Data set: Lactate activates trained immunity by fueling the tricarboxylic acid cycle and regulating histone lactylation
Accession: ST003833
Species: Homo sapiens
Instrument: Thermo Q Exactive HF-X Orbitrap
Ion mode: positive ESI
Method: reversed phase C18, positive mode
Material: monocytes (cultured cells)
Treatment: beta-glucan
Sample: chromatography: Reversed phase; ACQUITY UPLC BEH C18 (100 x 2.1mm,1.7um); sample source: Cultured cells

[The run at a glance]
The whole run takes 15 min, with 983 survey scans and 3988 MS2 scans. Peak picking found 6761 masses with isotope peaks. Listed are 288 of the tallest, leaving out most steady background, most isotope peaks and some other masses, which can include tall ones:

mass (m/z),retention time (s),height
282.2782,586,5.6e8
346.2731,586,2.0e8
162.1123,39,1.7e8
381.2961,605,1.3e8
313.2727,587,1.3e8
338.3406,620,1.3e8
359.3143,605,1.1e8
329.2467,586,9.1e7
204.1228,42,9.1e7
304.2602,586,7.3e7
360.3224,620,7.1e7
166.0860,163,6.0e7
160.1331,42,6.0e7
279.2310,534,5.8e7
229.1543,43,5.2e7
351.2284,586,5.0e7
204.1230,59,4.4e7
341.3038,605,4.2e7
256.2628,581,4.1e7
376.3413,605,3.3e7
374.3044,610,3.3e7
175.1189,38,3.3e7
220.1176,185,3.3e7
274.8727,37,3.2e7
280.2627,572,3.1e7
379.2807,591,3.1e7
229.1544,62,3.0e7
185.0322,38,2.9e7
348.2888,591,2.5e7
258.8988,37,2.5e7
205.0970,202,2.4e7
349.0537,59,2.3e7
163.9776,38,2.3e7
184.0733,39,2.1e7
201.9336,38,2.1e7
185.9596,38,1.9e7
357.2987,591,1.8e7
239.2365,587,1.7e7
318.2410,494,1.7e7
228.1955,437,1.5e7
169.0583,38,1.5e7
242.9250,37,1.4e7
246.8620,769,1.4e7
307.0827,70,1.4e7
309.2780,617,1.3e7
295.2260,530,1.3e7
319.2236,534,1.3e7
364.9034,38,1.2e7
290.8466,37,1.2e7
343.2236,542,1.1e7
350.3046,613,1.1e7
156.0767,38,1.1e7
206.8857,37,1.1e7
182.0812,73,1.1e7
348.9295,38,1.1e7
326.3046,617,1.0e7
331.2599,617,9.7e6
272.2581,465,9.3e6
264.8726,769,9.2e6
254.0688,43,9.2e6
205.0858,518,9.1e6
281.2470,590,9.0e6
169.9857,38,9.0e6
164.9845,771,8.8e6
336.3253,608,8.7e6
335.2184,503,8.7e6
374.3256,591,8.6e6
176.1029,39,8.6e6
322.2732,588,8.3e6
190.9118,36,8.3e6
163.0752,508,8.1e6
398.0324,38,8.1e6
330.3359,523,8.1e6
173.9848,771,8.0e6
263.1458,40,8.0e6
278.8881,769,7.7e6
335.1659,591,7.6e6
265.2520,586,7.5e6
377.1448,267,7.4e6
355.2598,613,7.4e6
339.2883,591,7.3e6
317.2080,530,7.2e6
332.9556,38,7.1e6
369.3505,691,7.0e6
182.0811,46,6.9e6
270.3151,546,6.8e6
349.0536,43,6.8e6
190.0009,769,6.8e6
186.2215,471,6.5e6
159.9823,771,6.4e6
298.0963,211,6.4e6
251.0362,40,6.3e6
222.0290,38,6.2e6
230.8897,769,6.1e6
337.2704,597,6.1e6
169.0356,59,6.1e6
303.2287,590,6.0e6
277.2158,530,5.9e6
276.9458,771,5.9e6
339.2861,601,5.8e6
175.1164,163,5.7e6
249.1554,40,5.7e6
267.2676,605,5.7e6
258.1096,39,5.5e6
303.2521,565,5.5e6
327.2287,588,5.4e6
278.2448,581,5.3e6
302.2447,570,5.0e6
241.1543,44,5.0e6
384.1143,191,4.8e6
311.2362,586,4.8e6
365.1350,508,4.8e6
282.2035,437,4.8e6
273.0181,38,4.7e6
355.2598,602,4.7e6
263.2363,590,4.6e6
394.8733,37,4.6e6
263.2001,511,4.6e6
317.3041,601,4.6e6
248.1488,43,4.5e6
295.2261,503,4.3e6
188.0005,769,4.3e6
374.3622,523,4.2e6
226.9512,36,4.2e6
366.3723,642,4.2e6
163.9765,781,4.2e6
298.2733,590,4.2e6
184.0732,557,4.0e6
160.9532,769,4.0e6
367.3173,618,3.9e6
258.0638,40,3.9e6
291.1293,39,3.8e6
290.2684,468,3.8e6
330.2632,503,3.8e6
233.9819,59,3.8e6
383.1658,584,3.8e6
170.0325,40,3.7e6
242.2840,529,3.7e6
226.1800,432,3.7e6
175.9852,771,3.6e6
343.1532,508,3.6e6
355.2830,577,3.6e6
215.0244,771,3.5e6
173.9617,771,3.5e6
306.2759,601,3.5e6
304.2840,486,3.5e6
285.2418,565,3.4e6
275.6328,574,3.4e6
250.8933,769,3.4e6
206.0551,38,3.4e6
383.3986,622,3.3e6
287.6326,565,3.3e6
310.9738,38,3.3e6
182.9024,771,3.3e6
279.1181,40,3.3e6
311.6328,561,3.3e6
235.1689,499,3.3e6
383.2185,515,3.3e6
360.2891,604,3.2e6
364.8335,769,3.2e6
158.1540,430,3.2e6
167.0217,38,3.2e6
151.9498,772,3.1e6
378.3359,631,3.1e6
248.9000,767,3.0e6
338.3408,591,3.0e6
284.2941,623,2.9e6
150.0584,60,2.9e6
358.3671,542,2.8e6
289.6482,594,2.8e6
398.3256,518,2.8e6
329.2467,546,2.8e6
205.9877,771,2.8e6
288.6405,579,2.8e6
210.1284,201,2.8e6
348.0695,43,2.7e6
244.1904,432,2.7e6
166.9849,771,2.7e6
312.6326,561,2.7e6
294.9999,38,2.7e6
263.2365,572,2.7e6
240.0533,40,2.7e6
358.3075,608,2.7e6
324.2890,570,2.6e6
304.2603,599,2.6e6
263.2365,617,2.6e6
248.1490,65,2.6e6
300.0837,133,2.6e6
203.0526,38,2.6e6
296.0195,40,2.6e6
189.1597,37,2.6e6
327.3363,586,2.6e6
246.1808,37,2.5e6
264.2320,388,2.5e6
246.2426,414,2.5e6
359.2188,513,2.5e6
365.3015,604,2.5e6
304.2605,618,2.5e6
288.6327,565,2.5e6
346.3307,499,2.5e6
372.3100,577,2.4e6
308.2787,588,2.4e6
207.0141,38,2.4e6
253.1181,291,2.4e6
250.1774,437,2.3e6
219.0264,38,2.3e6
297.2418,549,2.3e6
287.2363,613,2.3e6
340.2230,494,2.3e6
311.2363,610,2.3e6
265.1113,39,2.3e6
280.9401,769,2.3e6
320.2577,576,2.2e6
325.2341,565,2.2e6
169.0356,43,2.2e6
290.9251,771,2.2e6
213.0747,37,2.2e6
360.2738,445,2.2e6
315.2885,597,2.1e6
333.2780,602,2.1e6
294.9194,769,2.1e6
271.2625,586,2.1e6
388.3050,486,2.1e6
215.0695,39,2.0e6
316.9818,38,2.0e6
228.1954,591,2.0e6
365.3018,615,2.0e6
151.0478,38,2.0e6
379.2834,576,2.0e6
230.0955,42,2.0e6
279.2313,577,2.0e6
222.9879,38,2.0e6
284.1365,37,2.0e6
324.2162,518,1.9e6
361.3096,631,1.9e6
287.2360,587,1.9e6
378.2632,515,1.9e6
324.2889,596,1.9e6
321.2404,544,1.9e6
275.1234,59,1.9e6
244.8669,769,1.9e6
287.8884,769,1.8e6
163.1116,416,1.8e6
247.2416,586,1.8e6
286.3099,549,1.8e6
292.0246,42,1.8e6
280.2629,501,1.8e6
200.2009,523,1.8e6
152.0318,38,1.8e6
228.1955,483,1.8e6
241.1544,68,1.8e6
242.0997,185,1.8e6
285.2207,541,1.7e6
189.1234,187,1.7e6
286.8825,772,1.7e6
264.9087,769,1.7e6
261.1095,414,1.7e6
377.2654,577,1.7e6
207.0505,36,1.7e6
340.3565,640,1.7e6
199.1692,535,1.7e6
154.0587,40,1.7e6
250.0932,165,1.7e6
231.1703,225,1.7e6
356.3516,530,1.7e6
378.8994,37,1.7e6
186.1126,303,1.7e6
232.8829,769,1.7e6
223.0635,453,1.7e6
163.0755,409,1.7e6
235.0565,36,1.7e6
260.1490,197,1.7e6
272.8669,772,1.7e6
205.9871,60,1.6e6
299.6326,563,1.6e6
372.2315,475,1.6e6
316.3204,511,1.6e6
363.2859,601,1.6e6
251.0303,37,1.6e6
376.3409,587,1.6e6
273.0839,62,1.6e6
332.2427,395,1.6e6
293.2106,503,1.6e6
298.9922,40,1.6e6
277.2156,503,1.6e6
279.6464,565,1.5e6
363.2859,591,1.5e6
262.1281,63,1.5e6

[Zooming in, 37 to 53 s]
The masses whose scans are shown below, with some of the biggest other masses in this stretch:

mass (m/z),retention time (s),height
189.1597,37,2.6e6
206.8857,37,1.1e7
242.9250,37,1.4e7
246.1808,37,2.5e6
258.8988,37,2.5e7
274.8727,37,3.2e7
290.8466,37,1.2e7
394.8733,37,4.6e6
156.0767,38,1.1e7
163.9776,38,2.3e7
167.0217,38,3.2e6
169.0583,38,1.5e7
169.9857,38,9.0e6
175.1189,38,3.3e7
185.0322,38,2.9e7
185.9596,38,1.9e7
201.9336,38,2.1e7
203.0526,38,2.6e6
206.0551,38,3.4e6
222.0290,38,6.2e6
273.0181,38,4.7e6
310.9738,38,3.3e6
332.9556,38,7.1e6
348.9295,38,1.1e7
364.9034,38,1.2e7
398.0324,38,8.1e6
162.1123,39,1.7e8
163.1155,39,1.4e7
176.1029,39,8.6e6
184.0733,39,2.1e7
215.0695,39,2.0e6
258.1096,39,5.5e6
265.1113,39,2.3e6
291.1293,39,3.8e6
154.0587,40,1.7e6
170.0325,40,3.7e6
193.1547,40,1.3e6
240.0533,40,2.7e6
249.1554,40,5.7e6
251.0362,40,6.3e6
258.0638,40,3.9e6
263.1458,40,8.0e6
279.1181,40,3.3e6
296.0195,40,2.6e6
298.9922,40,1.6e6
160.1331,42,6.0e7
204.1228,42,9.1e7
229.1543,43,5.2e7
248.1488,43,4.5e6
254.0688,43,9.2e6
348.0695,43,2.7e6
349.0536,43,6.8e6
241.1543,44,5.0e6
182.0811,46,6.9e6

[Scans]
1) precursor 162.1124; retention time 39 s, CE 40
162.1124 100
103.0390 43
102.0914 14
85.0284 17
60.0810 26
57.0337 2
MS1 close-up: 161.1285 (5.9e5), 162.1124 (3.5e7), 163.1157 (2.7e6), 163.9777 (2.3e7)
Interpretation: Ion formula C7H16NO3+; adduct and structure open. Confidence 1.00.
Peaks:
  m/z 162.1124 C7H16NO3+ precursor
  m/z 103.0390 C4H7O3+ (C3H9N lost)
  m/z 102.0914 C5H12NO+ (C2H4O2 lost)
  m/z 85.0284 C4H5O2+
  m/z 60.0810 C3H10N+

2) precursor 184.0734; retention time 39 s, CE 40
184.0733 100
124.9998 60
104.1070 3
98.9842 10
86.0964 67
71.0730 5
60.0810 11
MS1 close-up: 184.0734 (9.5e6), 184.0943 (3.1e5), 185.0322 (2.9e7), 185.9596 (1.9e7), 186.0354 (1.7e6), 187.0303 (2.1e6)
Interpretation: Ion formula C5H15NO4P+; adduct and structure open. Confidence 1.00.
Peaks:
  m/z 184.0733 C5H15NO4P+ precursor
  m/z 124.9998 C2H6O4P+ (C3H9N lost)
  m/z 104.1070 C5H14NO+ (HPO3 lost)
  m/z 98.9842 H4O4P+ (C5H11N lost)
  m/z 86.0964 C5H12N+ (H3PO4 lost)
  m/z 60.0810 C3H10N+

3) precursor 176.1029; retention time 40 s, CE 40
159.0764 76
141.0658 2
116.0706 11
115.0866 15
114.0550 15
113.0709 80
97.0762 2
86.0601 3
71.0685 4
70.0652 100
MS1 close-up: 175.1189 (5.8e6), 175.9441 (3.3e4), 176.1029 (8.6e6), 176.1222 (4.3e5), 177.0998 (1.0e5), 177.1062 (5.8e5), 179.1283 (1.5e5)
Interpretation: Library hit: Citrulline; C6H13N3O3; [M+H]+; NC(=O)NCCCC(N)C(=O)O.
Peaks:
  m/z 159.0764 C6H11N2O3+ (NH3 lost)
  m/z 116.0706 C5H10NO2+ (piece *CCCC(N)C(=O)O)
  m/z 115.0866 C5H11N2O+ (CH3NO2 lost)
  m/z 114.0550 C5H8NO2+ (CH6N2O lost)
  m/z 113.0709 C5H9N2O+ (CH5NO2 lost)
  m/z 70.0652 C4H8N+

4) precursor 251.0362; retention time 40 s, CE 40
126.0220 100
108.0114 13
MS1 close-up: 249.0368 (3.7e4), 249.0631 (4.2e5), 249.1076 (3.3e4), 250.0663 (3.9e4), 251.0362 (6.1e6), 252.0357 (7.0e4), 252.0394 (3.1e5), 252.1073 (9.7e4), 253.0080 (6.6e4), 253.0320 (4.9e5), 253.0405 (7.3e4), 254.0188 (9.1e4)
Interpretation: Ion formula C4H15N2O6S2+; adduct and structure open. Confidence 0.94.
Peaks:
  m/z 126.0220 C2H8NO3S+
  m/z 108.0114 C2H6NO2S+

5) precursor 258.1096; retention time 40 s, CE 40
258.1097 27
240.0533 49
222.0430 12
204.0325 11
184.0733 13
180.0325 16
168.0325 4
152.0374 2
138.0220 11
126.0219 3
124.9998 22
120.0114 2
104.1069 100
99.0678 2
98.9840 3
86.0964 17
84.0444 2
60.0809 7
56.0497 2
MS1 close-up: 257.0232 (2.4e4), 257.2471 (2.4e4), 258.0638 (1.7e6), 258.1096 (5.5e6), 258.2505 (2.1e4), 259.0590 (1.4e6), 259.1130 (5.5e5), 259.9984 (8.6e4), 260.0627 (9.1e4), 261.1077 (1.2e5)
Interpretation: Ion formula C8H21NO6P+; adduct and structure open. Confidence 0.99.
Peaks:
  m/z 258.1097 C8H21NO6P+ precursor
  m/z 184.0733 C5H15NO4P+ (C3H6O2 lost)
  m/z 124.9998 C2H6O4P+
  m/z 104.1069 C5H14NO+
  m/z 86.0964 C5H12N+
  m/z 60.0809 C3H10N+

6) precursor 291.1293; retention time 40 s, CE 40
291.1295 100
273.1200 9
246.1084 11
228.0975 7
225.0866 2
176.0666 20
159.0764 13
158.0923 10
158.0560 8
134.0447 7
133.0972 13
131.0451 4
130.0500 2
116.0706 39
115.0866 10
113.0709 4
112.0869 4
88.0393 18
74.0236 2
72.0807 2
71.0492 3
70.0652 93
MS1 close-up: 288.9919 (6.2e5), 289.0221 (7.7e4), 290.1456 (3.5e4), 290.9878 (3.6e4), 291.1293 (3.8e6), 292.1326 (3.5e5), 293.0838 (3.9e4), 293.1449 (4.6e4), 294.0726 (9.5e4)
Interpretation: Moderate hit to Argininosuccinic acid, N=C(NCCCC(N)C(=O)O)NC(CC(=O)O)C(=O)O; C10H18N4O6 as [M+H]+. The formula is firmer than the structure. Belongs to Carboxylic acids and derivatives.
Peaks:
  m/z 291.1295 C10H19N4O6+ precursor
  m/z 273.1200 C10H17N4O5+ (H2O lost)
  m/z 246.1084 C9H16N3O5+ (CH3NO lost)
  m/z 228.0975 C9H14N3O4+ (CH5NO2 lost)
  m/z 176.0666 C5H10N3O4+
  m/z 159.0764 C6H11N2O3+
  m/z 158.0560 C5H8N3O3+
  m/z 134.0447 C4H8NO4+
  m/z 133.0972 C5H13N2O2+
  m/z 131.0451 C4H7N2O3+
  m/z 116.0706 C5H10NO2+
  m/z 115.0866 C5H11N2O+
  m/z 113.0709 C5H9N2O+
  m/z 112.0869 C5H10N3+
  m/z 88.0393 C3H6NO2+
  m/z 72.0807 C4H10N+
  m/z 70.0652 C4H8N+

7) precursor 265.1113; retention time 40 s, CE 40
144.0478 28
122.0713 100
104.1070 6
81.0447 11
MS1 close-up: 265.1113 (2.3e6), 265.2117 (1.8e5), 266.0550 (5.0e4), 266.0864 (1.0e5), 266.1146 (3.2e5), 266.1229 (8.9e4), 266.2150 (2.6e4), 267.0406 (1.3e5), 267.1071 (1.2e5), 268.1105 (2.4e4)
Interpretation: Ion formula C12H17N4OS+; adduct and structure open. Confidence 1.00. Likely class: Diazines.
Peaks:
  m/z 144.0478 C6H10NOS+
  m/z 122.0713 C6H8N3+
  m/z 81.0447 C4H5N2+

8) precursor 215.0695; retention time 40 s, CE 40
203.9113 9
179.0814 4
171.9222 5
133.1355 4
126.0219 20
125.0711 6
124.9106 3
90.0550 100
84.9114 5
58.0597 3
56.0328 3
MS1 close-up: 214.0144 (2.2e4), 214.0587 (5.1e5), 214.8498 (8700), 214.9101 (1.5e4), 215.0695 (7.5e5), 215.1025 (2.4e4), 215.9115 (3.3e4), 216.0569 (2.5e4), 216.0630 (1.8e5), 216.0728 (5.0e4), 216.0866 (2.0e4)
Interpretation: Fragments with one fitting formula: 125.0711 C6H9N2O+, 90.0550 C3H8NO2+. Candidate ion formulas, none certain: C5H15N2O5S+, score 0.11.

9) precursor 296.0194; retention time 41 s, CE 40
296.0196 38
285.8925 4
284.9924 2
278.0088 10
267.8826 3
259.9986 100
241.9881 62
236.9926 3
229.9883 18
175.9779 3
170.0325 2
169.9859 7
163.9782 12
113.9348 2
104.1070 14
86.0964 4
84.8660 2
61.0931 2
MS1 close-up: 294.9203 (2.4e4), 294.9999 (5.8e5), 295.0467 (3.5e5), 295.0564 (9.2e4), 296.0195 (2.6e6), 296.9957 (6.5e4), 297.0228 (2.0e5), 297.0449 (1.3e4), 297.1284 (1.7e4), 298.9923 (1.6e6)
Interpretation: Ion C7H15KNO7S+, likely [M+K]+ of C7H15NO7S; structure open. Another ion of the same compound would help confirm this. Confidence 0.90.
Peaks:
  m/z 296.0196 C7H15KNO7S+ precursor
  m/z 278.0088 C7H13KNO6S+ (H2O lost)
  m/z 259.9986 C7H11KNO5S+ (2 H2O lost)
  m/z 241.9881 C7H9KNO4S+ (3 H2O lost)
  m/z 229.9883 C6H9KNO4S+
  m/z 169.9859 C4H5KNO4+
  m/z 163.9782 C2H7KNO3S+
  m/z 104.1070 C5H14NO+

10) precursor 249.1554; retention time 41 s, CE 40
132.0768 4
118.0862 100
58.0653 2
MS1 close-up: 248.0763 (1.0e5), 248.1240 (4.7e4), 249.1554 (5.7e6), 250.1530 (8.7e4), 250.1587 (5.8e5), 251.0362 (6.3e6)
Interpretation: Ion formula probably C9H21N4O4+. Confidence 0.56.
Peaks:
  m/z 132.0768 C4H10N3O2+
  m/z 118.0862 C5H12NO2+

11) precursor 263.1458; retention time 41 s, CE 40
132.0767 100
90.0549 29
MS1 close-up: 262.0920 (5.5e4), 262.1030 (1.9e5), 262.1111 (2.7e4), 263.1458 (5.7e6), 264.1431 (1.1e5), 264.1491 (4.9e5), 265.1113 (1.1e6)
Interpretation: Ion formula C8H19N6O4+; adduct and structure open. Confidence 1.00. Likely class: Carboxylic acids and derivatives.
Peaks:
  m/z 132.0767 C4H10N3O2+
  m/z 90.0549 C3H8NO2+

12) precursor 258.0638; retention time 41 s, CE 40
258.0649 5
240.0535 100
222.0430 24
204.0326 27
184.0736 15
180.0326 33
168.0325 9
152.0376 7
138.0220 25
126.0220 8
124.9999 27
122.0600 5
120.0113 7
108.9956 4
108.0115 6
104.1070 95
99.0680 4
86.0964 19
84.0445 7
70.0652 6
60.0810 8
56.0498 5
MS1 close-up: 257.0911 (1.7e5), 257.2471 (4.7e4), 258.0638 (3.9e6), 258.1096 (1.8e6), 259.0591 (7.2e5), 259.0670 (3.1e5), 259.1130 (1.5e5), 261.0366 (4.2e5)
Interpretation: Elutes with scan 9, and together they fit one molecule, C7H15NO7S, as [M+K]+ there and [M+H]+ here. The ion is then C7H16NO7S+.
Structure candidates for C7H15NO7S [M+H]+, most likely first:
  0.20 O=CC(O)C(O)C(O)CNCCS(=O)(=O)O (in silico)
  0.80 not listed
Peaks:
  m/z 258.0649 C7H16NO7S+ precursor
  m/z 240.0535 C7H14NO6S+ (H2O lost)
  m/z 222.0430 C7H12NO5S+ (2 H2O lost)
  m/z 204.0326 C7H10NO4S+ (3 H2O lost)
  m/z 180.0326 C5H10NO4S+ (C2H6O3 lost)
  m/z 168.0325 C4H10NO4S+ (C3H6O3 lost)
  m/z 152.0376 C4H10NO3S+
  m/z 138.0220 C3H8NO3S+
  m/z 126.0220 C2H8NO3S+
  m/z 122.0600 C7H8NO+
  m/z 120.0113 C3H6NO2S+
  m/z 108.0115 C2H6NO2S+
  m/z 104.1070 C5H14NO+
  m/z 86.0964 C5H12N+
  m/z 84.0445 C4H6NO+
  m/z 70.0652 C4H8N+
  m/z 60.0810 C3H10N+
  m/z 56.0498 C3H6N+

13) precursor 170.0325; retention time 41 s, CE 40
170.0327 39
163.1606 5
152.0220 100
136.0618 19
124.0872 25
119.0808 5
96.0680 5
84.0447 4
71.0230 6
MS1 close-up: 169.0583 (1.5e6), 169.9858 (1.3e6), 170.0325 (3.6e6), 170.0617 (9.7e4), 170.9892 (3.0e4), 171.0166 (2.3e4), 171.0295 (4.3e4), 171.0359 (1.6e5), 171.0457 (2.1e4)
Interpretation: Likely Creatine, CN(CC(=O)O)C(=N)N (C4H9N3O2, [M+K]+). Confidence 0.74. Likely class: Carboxylic acids and derivatives. Another ion of the same compound would help confirm this.
Peaks:
  m/z 170.0327 C4H9KN3O2+ precursor
  m/z 152.0220 C4H7KN3O+ (H2O lost)
  m/z 84.0447 C4H6NO+ (H3KN2O lost)
  m/z 71.0230 C2H3N2O+ (C2H6KNO lost)

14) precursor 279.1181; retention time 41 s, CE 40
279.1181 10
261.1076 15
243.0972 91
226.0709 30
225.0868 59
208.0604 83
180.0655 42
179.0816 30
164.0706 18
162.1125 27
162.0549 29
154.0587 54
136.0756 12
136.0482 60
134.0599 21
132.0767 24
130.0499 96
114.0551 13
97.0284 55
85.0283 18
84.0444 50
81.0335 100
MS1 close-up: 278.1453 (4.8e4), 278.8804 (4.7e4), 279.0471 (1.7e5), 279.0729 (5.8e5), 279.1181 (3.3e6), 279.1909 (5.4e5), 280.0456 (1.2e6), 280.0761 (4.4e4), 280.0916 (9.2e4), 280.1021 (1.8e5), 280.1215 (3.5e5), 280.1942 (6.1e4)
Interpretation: Ion C10H19N2O7+, likely [M+H]+ of C10H18N2O7; structure open. Confidence 0.93.
Peaks:
  m/z 279.1181 C10H19N2O7+ precursor
  m/z 261.1076 C10H17N2O6+ (H2O lost)
  m/z 243.0972 C10H15N2O5+ (2 H2O lost)
  m/z 226.0709 C10H12NO5+ (2 H2O + NH3 lost)
  m/z 225.0868 C10H13N2O4+ (3 H2O lost)
  m/z 208.0604 C10H10NO4+
  m/z 180.0655 C9H10NO3+
  m/z 179.0816 C9H11N2O2+
  m/z 164.0706 C9H10NO2+
  m/z 162.1125 C7H16NO3+
  m/z 162.0549 C9H8NO2+
  m/z 136.0756 C8H10NO+
  m/z 134.0599 C8H8NO+
  m/z 130.0499 C5H8NO3+
  m/z 114.0551 C5H8NO2+
  m/z 97.0284 C5H5O2+
  m/z 85.0283 C4H5O2+
  m/z 84.0444 C4H6NO+
  m/z 81.0335 C5H5O+

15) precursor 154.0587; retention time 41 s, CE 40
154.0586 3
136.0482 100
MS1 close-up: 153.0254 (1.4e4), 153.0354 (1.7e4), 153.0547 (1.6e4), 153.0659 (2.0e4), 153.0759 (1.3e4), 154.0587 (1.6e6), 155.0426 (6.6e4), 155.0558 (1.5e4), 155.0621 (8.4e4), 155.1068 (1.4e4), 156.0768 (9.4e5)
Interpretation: Appears at about the same time as scan 13, and together they fit one molecule, C4H9N3O2, as [M+K]+ there and [M+Na]+ here. So this ion is probably C4H9N3NaO2+.
Structure candidates for C4H9N3O2 [M+Na]+, most likely first:
  0.22 Creatine, CN(CC(=O)O)C(=N)N
  0.05 2-carbamimidamidopropanoic acid, CC(NC(=N)N)C(=O)O
  0.73 not listed
Peaks:
  m/z 154.0586 C4H9N3NaO2+ precursor
  m/z 136.0482 C4H7N3NaO+ (H2O lost)

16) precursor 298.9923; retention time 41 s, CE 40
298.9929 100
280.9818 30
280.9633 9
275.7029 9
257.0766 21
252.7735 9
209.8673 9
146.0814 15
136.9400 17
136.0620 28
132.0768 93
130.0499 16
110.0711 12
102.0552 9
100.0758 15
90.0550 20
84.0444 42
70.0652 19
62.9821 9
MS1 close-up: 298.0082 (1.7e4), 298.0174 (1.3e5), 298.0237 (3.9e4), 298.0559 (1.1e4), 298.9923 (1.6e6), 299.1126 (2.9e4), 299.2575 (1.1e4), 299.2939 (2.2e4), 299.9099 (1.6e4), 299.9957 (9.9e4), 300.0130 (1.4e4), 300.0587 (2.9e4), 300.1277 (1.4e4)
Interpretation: Precursor loses H2O to 280.9818, C6H10O5 to 136.9400. Fragments with one fitting formula: 90.0550 C3H8NO2+, 84.0444 C4H6NO+, 70.0652 C4H8N+. Often a marker: 84.0444 (glutamate or glutamine fragment), 70.0652 (proline immonium); isomers are possible.

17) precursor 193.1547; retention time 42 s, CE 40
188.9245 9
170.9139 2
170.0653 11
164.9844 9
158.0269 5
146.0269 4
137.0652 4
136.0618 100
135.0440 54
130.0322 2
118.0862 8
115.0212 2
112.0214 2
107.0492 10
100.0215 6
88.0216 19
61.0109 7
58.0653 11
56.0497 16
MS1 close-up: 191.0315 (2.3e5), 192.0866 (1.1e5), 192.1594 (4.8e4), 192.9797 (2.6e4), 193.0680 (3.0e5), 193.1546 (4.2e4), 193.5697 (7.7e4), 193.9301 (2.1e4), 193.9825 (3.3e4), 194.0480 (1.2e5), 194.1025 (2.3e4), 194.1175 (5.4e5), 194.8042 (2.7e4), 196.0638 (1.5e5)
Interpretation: Fragments with one fitting formula: 118.0862 C5H12NO2+, 58.0653 C3H8N+. The spectrum may be mixed.

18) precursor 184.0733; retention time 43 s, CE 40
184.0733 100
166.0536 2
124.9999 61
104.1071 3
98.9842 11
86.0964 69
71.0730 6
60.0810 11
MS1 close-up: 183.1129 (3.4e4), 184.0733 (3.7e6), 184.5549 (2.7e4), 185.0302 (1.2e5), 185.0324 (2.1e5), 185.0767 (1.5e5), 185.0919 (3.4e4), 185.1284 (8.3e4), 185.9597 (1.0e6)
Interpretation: Ion formula C5H15NO4P+; adduct and structure open. Confidence 1.00.
Peaks:
  m/z 184.0733 C5H15NO4P+ precursor
  m/z 124.9999 C2H6O4P+ (C3H9N lost)
  m/z 104.1071 C5H14NO+ (HPO3 lost)
  m/z 98.9842 H4O4P+ (C5H11N lost)
  m/z 86.0964 C5H12N+ (H3PO4 lost)
  m/z 60.0810 C3H10N+

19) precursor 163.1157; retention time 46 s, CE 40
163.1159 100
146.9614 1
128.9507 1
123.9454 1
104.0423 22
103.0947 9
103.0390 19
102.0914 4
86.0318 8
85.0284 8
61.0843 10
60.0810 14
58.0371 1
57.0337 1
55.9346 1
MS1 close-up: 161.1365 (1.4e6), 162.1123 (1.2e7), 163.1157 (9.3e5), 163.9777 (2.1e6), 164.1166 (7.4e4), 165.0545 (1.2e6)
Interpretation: Ion formula C7H16NO3+; adduct and structure open. What was isolated is the M+1 isotope of that ion.

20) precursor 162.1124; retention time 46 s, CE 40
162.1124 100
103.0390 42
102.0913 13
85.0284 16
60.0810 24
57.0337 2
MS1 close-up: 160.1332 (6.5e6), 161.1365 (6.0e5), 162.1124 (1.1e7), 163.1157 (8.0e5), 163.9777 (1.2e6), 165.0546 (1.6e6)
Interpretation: Ion formula C7H16NO3+; adduct and structure open. Confidence 1.00.
Peaks:
  m/z 162.1124 C7H16NO3+ precursor
  m/z 103.0390 C4H7O3+ (C3H9N lost)
  m/z 102.0913 C5H12NO+ (C2H4O2 lost)
  m/z 85.0284 C4H5O2+
  m/z 60.0810 C3H10N+

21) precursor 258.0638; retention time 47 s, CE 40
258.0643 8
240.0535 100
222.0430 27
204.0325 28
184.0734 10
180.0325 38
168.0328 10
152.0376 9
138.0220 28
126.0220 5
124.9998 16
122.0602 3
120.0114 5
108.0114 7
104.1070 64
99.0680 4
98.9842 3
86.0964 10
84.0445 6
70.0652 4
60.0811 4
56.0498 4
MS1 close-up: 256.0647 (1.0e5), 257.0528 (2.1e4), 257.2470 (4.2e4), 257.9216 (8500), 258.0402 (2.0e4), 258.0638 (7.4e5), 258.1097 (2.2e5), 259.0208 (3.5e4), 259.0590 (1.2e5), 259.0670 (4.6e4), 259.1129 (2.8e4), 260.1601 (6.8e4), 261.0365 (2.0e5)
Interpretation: Comes out with scan 9, and together they fit one molecule, C7H15NO7S, as [M+K]+ there and [M+H]+ here. So this ion is probably C7H16NO7S+.
Structure candidates for C7H15NO7S [M+H]+, most likely first:
  0.20 O=CC(O)C(O)C(O)CNCCS(=O)(=O)O (in silico)
  0.80 not listed
Peaks:
  m/z 258.0643 C7H16NO7S+ precursor
  m/z 240.0535 C7H14NO6S+ (H2O lost)
  m/z 222.0430 C7H12NO5S+ (2 H2O lost)
  m/z 204.0325 C7H10NO4S+ (3 H2O lost)
  m/z 180.0325 C5H10NO4S+ (C2H6O3 lost)
  m/z 168.0328 C4H10NO4S+ (C3H6O3 lost)
  m/z 152.0376 C4H10NO3S+
  m/z 138.0220 C3H8NO3S+
  m/z 126.0220 C2H8NO3S+
  m/z 120.0114 C3H6NO2S+
  m/z 108.0114 C2H6NO2S+
  m/z 104.1070 C5H14NO+
  m/z 86.0964 C5H12N+
  m/z 84.0445 C4H6NO+

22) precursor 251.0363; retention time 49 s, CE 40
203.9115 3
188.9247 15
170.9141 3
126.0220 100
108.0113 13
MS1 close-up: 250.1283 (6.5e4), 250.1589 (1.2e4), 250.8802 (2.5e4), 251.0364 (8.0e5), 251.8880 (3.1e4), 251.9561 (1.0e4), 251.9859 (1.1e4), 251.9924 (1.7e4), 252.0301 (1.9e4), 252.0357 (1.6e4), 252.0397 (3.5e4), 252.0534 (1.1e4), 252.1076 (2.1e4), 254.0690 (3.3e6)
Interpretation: Ion formula probably C4H15N2O6S2+. Confidence 0.81.
Peaks:
  m/z 126.0220 C2H8NO3S+
  m/z 108.0113 C2H6NO2S+

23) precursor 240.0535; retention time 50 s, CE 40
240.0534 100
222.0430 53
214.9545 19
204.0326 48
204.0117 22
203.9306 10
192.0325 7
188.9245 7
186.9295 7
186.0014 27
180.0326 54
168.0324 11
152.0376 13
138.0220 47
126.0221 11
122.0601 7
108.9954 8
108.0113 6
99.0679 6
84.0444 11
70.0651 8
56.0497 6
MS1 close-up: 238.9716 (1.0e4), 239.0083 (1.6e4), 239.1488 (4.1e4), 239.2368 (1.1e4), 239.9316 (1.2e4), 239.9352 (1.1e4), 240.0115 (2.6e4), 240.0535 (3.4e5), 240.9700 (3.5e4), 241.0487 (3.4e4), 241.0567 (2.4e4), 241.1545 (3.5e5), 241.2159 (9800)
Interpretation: Ion formula C7H14NO6S+; adduct and structure open. Confidence 0.97.
Structure candidates for C7H15NO7S [M+H-H2O]+, most likely first:
  0.22 O=CC(O)C(O)C(O)CNCCS(=O)(=O)O (in silico)
  0.78 not listed
Peaks:
  m/z 240.0534 C7H14NO6S+ precursor
  m/z 222.0430 C7H12NO5S+ (H2O lost)
  m/z 204.0326 C7H10NO4S+ (2 H2O lost)
  m/z 192.0325 C6H10NO4S+ (CH4O2 lost)
  m/z 180.0326 C5H10NO4S+ (C2H4O2 lost)
  m/z 168.0324 C4H10NO4S+ (C3H4O2 lost)
  m/z 152.0376 C4H10NO3S+ (C3H4O3 lost)
  m/z 138.0220 C3H8NO3S+
  m/z 126.0221 C2H8NO3S+
  m/z 122.0601 C7H8NO+
  m/z 108.9954 C2H5O3S+
  m/z 108.0113 C2H6NO2S+
  m/z 84.0444 C4H6NO+
  m/z 70.0651 C4H8N+
  m/z 56.0497 C3H6N+

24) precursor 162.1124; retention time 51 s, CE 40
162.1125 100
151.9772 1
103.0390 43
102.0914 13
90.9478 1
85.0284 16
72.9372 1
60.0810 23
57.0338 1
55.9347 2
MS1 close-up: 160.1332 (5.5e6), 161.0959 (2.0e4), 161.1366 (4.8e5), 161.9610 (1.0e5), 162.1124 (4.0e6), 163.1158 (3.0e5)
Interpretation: Ion formula C7H16NO3+; adduct and structure open. Confidence 1.00.
Peaks:
  m/z 162.1125 C7H16NO3+ precursor
  m/z 103.0390 C4H7O3+ (C3H9N lost)
  m/z 102.0914 C5H12NO+ (C2H4O2 lost)
  m/z 85.0284 C4H5O2+
  m/z 60.0810 C3H10N+

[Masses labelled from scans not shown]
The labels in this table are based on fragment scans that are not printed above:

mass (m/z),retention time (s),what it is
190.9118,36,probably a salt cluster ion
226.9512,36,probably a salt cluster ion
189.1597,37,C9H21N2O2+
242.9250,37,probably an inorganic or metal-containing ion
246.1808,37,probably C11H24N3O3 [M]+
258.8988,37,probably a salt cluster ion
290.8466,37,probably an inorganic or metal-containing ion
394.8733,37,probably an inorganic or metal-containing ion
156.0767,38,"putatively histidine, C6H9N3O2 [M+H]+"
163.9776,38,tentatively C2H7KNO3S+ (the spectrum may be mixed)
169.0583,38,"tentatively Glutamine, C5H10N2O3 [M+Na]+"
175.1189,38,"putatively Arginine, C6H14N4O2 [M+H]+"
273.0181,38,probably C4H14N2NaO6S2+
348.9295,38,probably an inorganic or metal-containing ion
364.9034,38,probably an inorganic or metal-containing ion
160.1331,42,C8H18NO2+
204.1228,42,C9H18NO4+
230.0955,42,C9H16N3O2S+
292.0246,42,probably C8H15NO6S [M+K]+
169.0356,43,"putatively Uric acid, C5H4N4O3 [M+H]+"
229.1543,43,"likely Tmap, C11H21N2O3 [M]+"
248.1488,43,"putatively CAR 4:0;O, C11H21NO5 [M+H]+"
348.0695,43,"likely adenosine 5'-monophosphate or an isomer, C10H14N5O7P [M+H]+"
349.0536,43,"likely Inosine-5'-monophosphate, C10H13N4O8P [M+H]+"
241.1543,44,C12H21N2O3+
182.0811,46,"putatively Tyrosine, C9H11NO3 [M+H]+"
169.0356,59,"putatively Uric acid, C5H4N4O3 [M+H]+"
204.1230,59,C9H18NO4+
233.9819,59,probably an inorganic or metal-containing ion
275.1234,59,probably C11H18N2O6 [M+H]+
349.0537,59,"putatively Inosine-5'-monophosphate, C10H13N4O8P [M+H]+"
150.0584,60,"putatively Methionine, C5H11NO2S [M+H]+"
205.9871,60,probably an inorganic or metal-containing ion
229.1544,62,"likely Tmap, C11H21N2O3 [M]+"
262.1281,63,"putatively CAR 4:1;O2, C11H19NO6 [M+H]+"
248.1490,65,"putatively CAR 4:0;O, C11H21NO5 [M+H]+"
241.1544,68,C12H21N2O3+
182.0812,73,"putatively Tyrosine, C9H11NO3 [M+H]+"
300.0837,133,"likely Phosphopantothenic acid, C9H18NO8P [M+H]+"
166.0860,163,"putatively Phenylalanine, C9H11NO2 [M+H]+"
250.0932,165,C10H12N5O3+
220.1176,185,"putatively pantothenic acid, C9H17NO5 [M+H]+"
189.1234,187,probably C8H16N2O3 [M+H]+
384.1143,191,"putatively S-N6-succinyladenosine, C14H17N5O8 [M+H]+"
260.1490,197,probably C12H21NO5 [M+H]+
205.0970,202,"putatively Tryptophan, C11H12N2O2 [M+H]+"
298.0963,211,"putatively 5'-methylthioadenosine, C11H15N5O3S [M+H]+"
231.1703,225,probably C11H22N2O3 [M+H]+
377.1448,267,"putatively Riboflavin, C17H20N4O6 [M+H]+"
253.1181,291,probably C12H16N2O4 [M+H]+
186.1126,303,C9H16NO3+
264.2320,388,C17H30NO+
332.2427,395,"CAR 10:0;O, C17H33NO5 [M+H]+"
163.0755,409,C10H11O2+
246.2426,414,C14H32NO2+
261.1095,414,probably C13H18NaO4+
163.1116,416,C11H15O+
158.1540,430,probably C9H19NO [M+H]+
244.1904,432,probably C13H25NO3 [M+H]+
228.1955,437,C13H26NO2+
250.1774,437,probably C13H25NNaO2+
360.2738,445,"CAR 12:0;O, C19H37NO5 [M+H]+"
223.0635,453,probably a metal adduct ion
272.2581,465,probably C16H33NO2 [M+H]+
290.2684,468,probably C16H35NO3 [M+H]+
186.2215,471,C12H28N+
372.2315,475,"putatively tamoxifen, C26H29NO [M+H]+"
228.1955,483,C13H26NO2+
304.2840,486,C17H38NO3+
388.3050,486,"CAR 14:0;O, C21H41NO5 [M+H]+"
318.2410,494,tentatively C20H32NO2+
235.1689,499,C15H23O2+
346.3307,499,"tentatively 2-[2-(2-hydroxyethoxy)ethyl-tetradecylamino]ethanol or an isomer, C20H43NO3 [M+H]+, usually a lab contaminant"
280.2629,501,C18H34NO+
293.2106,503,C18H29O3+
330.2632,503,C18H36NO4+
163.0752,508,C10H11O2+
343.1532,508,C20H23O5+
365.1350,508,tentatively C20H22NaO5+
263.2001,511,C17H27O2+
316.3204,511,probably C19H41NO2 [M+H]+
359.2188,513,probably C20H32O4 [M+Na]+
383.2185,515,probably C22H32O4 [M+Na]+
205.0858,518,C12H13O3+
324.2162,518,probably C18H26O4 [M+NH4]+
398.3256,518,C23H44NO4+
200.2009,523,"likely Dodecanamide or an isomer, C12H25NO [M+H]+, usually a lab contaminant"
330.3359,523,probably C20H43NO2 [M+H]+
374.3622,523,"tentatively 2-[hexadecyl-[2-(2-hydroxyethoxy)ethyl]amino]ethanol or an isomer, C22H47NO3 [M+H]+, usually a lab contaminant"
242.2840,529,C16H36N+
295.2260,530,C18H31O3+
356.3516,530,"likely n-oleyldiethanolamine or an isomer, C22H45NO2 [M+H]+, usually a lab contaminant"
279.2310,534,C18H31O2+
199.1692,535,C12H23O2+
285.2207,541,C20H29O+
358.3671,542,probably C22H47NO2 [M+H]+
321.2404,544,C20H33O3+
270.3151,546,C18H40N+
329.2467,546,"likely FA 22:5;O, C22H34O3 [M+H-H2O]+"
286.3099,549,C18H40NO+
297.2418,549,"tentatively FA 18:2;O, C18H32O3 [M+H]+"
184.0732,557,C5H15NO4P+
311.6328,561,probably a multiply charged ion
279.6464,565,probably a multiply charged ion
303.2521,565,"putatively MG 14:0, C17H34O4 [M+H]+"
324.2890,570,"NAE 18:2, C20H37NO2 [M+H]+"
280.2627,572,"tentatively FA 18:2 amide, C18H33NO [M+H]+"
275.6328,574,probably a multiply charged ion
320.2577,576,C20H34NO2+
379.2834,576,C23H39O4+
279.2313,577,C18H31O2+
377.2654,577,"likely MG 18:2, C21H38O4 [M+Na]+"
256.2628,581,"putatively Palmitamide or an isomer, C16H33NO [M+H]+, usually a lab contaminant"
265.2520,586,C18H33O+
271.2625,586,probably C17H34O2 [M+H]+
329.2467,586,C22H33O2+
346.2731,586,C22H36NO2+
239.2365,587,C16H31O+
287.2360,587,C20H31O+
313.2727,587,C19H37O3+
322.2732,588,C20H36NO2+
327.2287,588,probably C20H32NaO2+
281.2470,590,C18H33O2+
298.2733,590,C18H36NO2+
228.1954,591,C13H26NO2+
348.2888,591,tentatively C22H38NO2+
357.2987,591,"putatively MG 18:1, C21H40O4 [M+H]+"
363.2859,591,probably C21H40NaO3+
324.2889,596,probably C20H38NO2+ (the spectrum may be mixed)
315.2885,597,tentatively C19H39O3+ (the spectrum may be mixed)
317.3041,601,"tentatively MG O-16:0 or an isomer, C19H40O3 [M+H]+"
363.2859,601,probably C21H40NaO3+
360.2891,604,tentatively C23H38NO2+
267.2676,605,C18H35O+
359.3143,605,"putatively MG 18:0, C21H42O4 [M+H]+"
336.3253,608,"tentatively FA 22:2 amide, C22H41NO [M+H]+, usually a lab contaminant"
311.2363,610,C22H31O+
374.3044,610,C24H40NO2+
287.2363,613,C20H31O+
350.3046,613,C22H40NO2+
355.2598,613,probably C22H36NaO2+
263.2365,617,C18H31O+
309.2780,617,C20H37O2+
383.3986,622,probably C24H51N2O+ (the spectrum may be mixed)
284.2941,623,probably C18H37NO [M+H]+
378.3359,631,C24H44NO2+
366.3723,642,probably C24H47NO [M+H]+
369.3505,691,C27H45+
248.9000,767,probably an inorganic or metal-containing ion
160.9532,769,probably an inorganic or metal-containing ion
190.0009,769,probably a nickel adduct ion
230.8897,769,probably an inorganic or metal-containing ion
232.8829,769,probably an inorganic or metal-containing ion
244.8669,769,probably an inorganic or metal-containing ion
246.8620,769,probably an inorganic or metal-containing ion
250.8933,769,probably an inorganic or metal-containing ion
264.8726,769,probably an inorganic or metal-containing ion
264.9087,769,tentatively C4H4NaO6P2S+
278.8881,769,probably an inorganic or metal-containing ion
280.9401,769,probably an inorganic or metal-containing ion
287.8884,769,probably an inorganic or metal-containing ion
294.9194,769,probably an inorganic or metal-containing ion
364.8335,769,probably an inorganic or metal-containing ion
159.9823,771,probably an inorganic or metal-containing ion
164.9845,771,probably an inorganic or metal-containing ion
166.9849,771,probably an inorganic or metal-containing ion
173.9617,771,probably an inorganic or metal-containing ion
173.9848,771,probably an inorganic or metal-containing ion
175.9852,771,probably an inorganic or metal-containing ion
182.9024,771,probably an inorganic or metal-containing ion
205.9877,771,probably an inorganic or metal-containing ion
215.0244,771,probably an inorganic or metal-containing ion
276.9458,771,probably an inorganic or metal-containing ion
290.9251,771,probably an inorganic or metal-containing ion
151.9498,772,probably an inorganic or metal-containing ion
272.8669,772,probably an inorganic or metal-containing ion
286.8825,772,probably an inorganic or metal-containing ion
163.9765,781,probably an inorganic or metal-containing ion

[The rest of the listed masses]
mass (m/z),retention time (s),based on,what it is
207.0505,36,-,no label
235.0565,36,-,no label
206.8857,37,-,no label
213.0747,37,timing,probably [M+K]+ of the molecule that gives 175.1189 (putatively Arginine)
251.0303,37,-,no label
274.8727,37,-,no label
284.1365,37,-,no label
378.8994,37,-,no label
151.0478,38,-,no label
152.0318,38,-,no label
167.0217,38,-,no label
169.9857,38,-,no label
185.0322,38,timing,probably [M+K]+ of the molecule that gives 169.0583 (tentatively Glutamine)
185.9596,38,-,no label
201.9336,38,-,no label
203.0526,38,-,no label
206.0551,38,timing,probably [M+Na]+ of the molecule that gives 184.0733 (C5H14NO4P)
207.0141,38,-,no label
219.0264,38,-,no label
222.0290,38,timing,probably [M+K]+ of the molecule that gives 184.0733 (C5H14NO4P)
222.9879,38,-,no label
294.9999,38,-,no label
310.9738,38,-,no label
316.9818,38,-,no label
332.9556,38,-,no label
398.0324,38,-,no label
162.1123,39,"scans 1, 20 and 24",C7H16NO3+
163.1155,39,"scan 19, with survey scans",probably an isotope peak of 162.1123
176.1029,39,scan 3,"putatively Citrulline, C6H13N3O3 [M+H]+"
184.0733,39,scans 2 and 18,"C5H15NO4P+, which with 206.0551 and 222.0290 fits [M+H]+ of C5H14NO4P"
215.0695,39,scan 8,no label
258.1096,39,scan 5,C8H21NO6P+
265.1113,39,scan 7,C12H17N4OS+
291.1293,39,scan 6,"tentatively Argininosuccinic acid or an isomer, C10H18N4O6 [M+H]+"
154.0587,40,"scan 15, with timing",probably [M+Na]+ of the molecule that gives 170.0325 (likely Creatine)
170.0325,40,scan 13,"likely Creatine, C4H9N3O2 [M+K]+"
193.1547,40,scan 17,no label
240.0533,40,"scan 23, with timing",probably [M+H-H2O]+ of the molecule that gives 258.0638 (C7H15NO7S)
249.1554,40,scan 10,tentatively C9H21N4O4+
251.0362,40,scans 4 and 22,C4H15N2O6S2+
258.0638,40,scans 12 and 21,probably C7H15NO7S [M+H]+
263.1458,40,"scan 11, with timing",probably [2M+H]+ of the molecule that gives 170.0325 (likely Creatine)
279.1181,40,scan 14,probably C10H18N2O7 [M+H]+
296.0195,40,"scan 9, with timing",probably [M+K]+ of the molecule that gives 258.0638 (C7H15NO7S)
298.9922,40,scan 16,no label
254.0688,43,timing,probably [M+H]+ of the molecule that gives 292.0246 (C8H15NO6S)
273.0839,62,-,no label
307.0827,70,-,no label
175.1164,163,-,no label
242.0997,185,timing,probably [M+Na]+ of the molecule that gives 220.1176 (putatively pantothenic acid)
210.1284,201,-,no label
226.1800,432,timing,probably [M+H-H2O]+ of the molecule that gives 244.1904 (C13H25NO3)
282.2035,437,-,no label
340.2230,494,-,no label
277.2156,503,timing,probably [M+H-2H2O]+ of the molecule that gives 330.2632 (C18H32O4)
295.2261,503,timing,probably [M+H-H2O]+ of the molecule that gives 330.2632 (C18H32O4)
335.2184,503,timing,probably [M+Na]+ of the molecule that gives 330.2632 (C18H32O4)
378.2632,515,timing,probably [M+NH4]+ of the molecule that gives 383.2185 (C22H32O4)
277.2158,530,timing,probably [M+H-H2O]+ of the molecule that gives 295.2260 (C18H30O3)
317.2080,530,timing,probably [M+Na]+ of the molecule that gives 295.2260 (C18H30O3)
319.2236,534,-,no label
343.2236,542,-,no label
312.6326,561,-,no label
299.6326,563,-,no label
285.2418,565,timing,probably [M+H-H2O]+ of the molecule that gives 303.2521 (putatively MG 14:0)
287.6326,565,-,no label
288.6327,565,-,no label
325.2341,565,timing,probably [M+Na]+ of the molecule that gives 303.2521 (putatively MG 14:0)
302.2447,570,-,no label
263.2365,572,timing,probably [M+H-NH3]+ of the molecule that gives 280.2627 (tentatively FA 18:2 amide)
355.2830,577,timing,probably [M+H]+ of the molecule that gives 377.2654 (likely MG 18:2)
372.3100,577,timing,probably [M+NH4]+ of the molecule that gives 377.2654 (likely MG 18:2)
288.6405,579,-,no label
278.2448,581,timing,"probably [M+Na]+ of the molecule that gives 256.2628 (putatively Palmitamide or an isomer), usually a lab contaminant"
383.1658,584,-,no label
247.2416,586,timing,probably [M+H-H2O]+ of the molecule that gives 265.2520 (C18H32O)
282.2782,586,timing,probably [M+NH4]+ of the molecule that gives 265.2520 (C18H32O)
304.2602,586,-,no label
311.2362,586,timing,probably [M+H-H2O]+ of the molecule that gives 329.2467 (C22H32O2)
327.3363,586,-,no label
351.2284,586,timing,probably [M+Na]+ of the molecule that gives 329.2467 (C22H32O2)
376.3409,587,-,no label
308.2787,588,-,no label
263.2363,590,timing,probably [M+H-H2O]+ of the molecule that gives 281.2470 (C18H32O2)
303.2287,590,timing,probably [M+Na]+ of the molecule that gives 281.2470 (C18H32O2)
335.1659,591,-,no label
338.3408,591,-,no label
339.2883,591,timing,probably [M+H-H2O]+ of the molecule that gives 357.2987 (putatively MG 18:1)
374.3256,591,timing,probably [M+NH4]+ of the molecule that gives 357.2987 (putatively MG 18:1)
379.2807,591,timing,probably [M+Na]+ of the molecule that gives 357.2987 (putatively MG 18:1)
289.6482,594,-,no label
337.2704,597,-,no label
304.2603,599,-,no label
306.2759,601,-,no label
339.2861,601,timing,probably [M+Na]+ of the molecule that gives 317.3041 (tentatively MG O-16:0 or an isomer)
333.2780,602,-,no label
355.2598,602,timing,probably [M+K]+ of the molecule that gives 317.3041 (tentatively MG O-16:0 or an isomer)
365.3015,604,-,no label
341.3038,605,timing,probably [M+H-H2O]+ of the molecule that gives 359.3143 (putatively MG 18:0)
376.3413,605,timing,probably [M+NH4]+ of the molecule that gives 359.3143 (putatively MG 18:0)
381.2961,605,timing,probably [M+Na]+ of the molecule that gives 359.3143 (putatively MG 18:0)
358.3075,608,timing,"probably [M+Na]+ of the molecule that gives 336.3253 (tentatively FA 22:2 amide), usually a lab contaminant"
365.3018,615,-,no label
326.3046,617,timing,probably [M+NH4]+ of the molecule that gives 309.2780 (C20H36O2)
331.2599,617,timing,probably [M+Na]+ of the molecule that gives 309.2780 (C20H36O2)
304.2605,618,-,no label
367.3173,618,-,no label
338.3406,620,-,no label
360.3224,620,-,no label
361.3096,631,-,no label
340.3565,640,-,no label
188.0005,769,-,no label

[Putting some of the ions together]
- At 38 s, 2 masses probably come from one molecule, putatively Arginine (C6H14N4O2): 175.1189 [M+H]+ and 213.0747 [M+K]+.
- At 38 s, 2 masses probably come from one molecule, tentatively Glutamine (C5H10N2O3): 169.0583 [M+Na]+ and 185.0322 [M+K]+.
- At 39 s, 3 masses probably come from one molecule, C5H14NO4P: 184.0733 [M+H]+, 206.0551 [M+Na]+ and 222.0290 [M+K]+.
- At 40 s, 3 masses probably come from one molecule, likely Creatine (C4H9N3O2): 170.0325 [M+K]+, 154.0587 [M+Na]+ and 263.1458 [2M+H]+.
- At 40 s, 3 masses probably come from one molecule, C7H15NO7S: 258.0638 [M+H]+, 296.0195 [M+K]+ and 240.0533 [M+H-H2O]+.
- At 42 s, 2 masses probably come from one molecule, C8H15NO6S: 292.0246 [M+K]+ and 254.0688 [M+H]+.
- At 185 s, 2 masses probably come from one molecule, putatively pantothenic acid (C9H17NO5): 220.1176 [M+H]+ and 242.0997 [M+Na]+.
- At 432 s, 2 masses probably come from one molecule, C13H25NO3: 244.1904 [M+H]+ and 226.1800 [M+H-H2O]+.
- At 503 s, 4 masses probably come from one molecule, C18H32O4: 330.2632 [M+NH4]+, 335.2184 [M+Na]+, 295.2261 [M+H-H2O]+ and 277.2156 [M+H-2H2O]+.
- At 515 s, 2 masses probably come from one molecule, C22H32O4: 383.2185 [M+Na]+ and 378.2632 [M+NH4]+.
- At 530 s, 3 masses probably come from one molecule, C18H30O3: 295.2260 [M+H]+, 317.2080 [M+Na]+ and 277.2158 [M+H-H2O]+.
- At 565 s, 3 masses probably come from one molecule, putatively MG 14:0 (C17H34O4): 303.2521 [M+H]+, 325.2341 [M+Na]+ and 285.2418 [M+H-H2O]+.
- At 572 s, 2 masses probably come from one molecule, tentatively FA 18:2 amide (C18H33NO): 280.2627 [M+H]+ and 263.2365 [M+H-NH3]+.
- At 577 s, 3 masses probably come from one molecule, likely MG 18:2 (C21H38O4): 377.2654 [M+Na]+, 355.2830 [M+H]+ and 372.3100 [M+NH4]+.
- At 581 s, 2 masses probably come from one molecule, putatively Palmitamide or an isomer (C16H33NO), usually a lab contaminant: 256.2628 [M+H]+ and 278.2448 [M+Na]+.
- At 586 s, 3 masses probably come from one molecule, C22H32O2: 329.2467 [M+H]+, 351.2284 [M+Na]+ and 311.2362 [M+H-H2O]+.
- At 586 s, 3 masses probably come from one molecule, C18H32O: 265.2520 [M+H]+, 282.2782 [M+NH4]+ and 247.2416 [M+H-H2O]+.
- At 590 s, 3 masses probably come from one molecule, C18H32O2: 281.2470 [M+H]+, 303.2287 [M+Na]+ and 263.2363 [M+H-H2O]+.
- At 591 s, 4 masses probably come from one molecule, putatively MG 18:1 (C21H40O4): 357.2987 [M+H]+, 379.2807 [M+Na]+, 374.3256 [M+NH4]+ and 339.2883 [M+H-H2O]+.
- At 601 s, 3 masses probably come from one molecule, tentatively MG O-16:0 or an isomer (C19H40O3): 317.3041 [M+H]+, 339.2861 [M+Na]+ and 355.2598 [M+K]+.
- At 605 s, 4 masses probably come from one molecule, putatively MG 18:0 (C21H42O4): 359.3143 [M+H]+, 381.2961 [M+Na]+, 376.3413 [M+NH4]+ and 341.3038 [M+H-H2O]+.
- At 608 s, 2 masses probably come from one molecule, tentatively FA 22:2 amide (C22H41NO), usually a lab contaminant: 336.3253 [M+H]+ and 358.3075 [M+Na]+.
- At 617 s, 3 masses probably come from one molecule, C20H36O2: 309.2780 [M+H]+, 331.2599 [M+Na]+ and 326.3046 [M+NH4]+.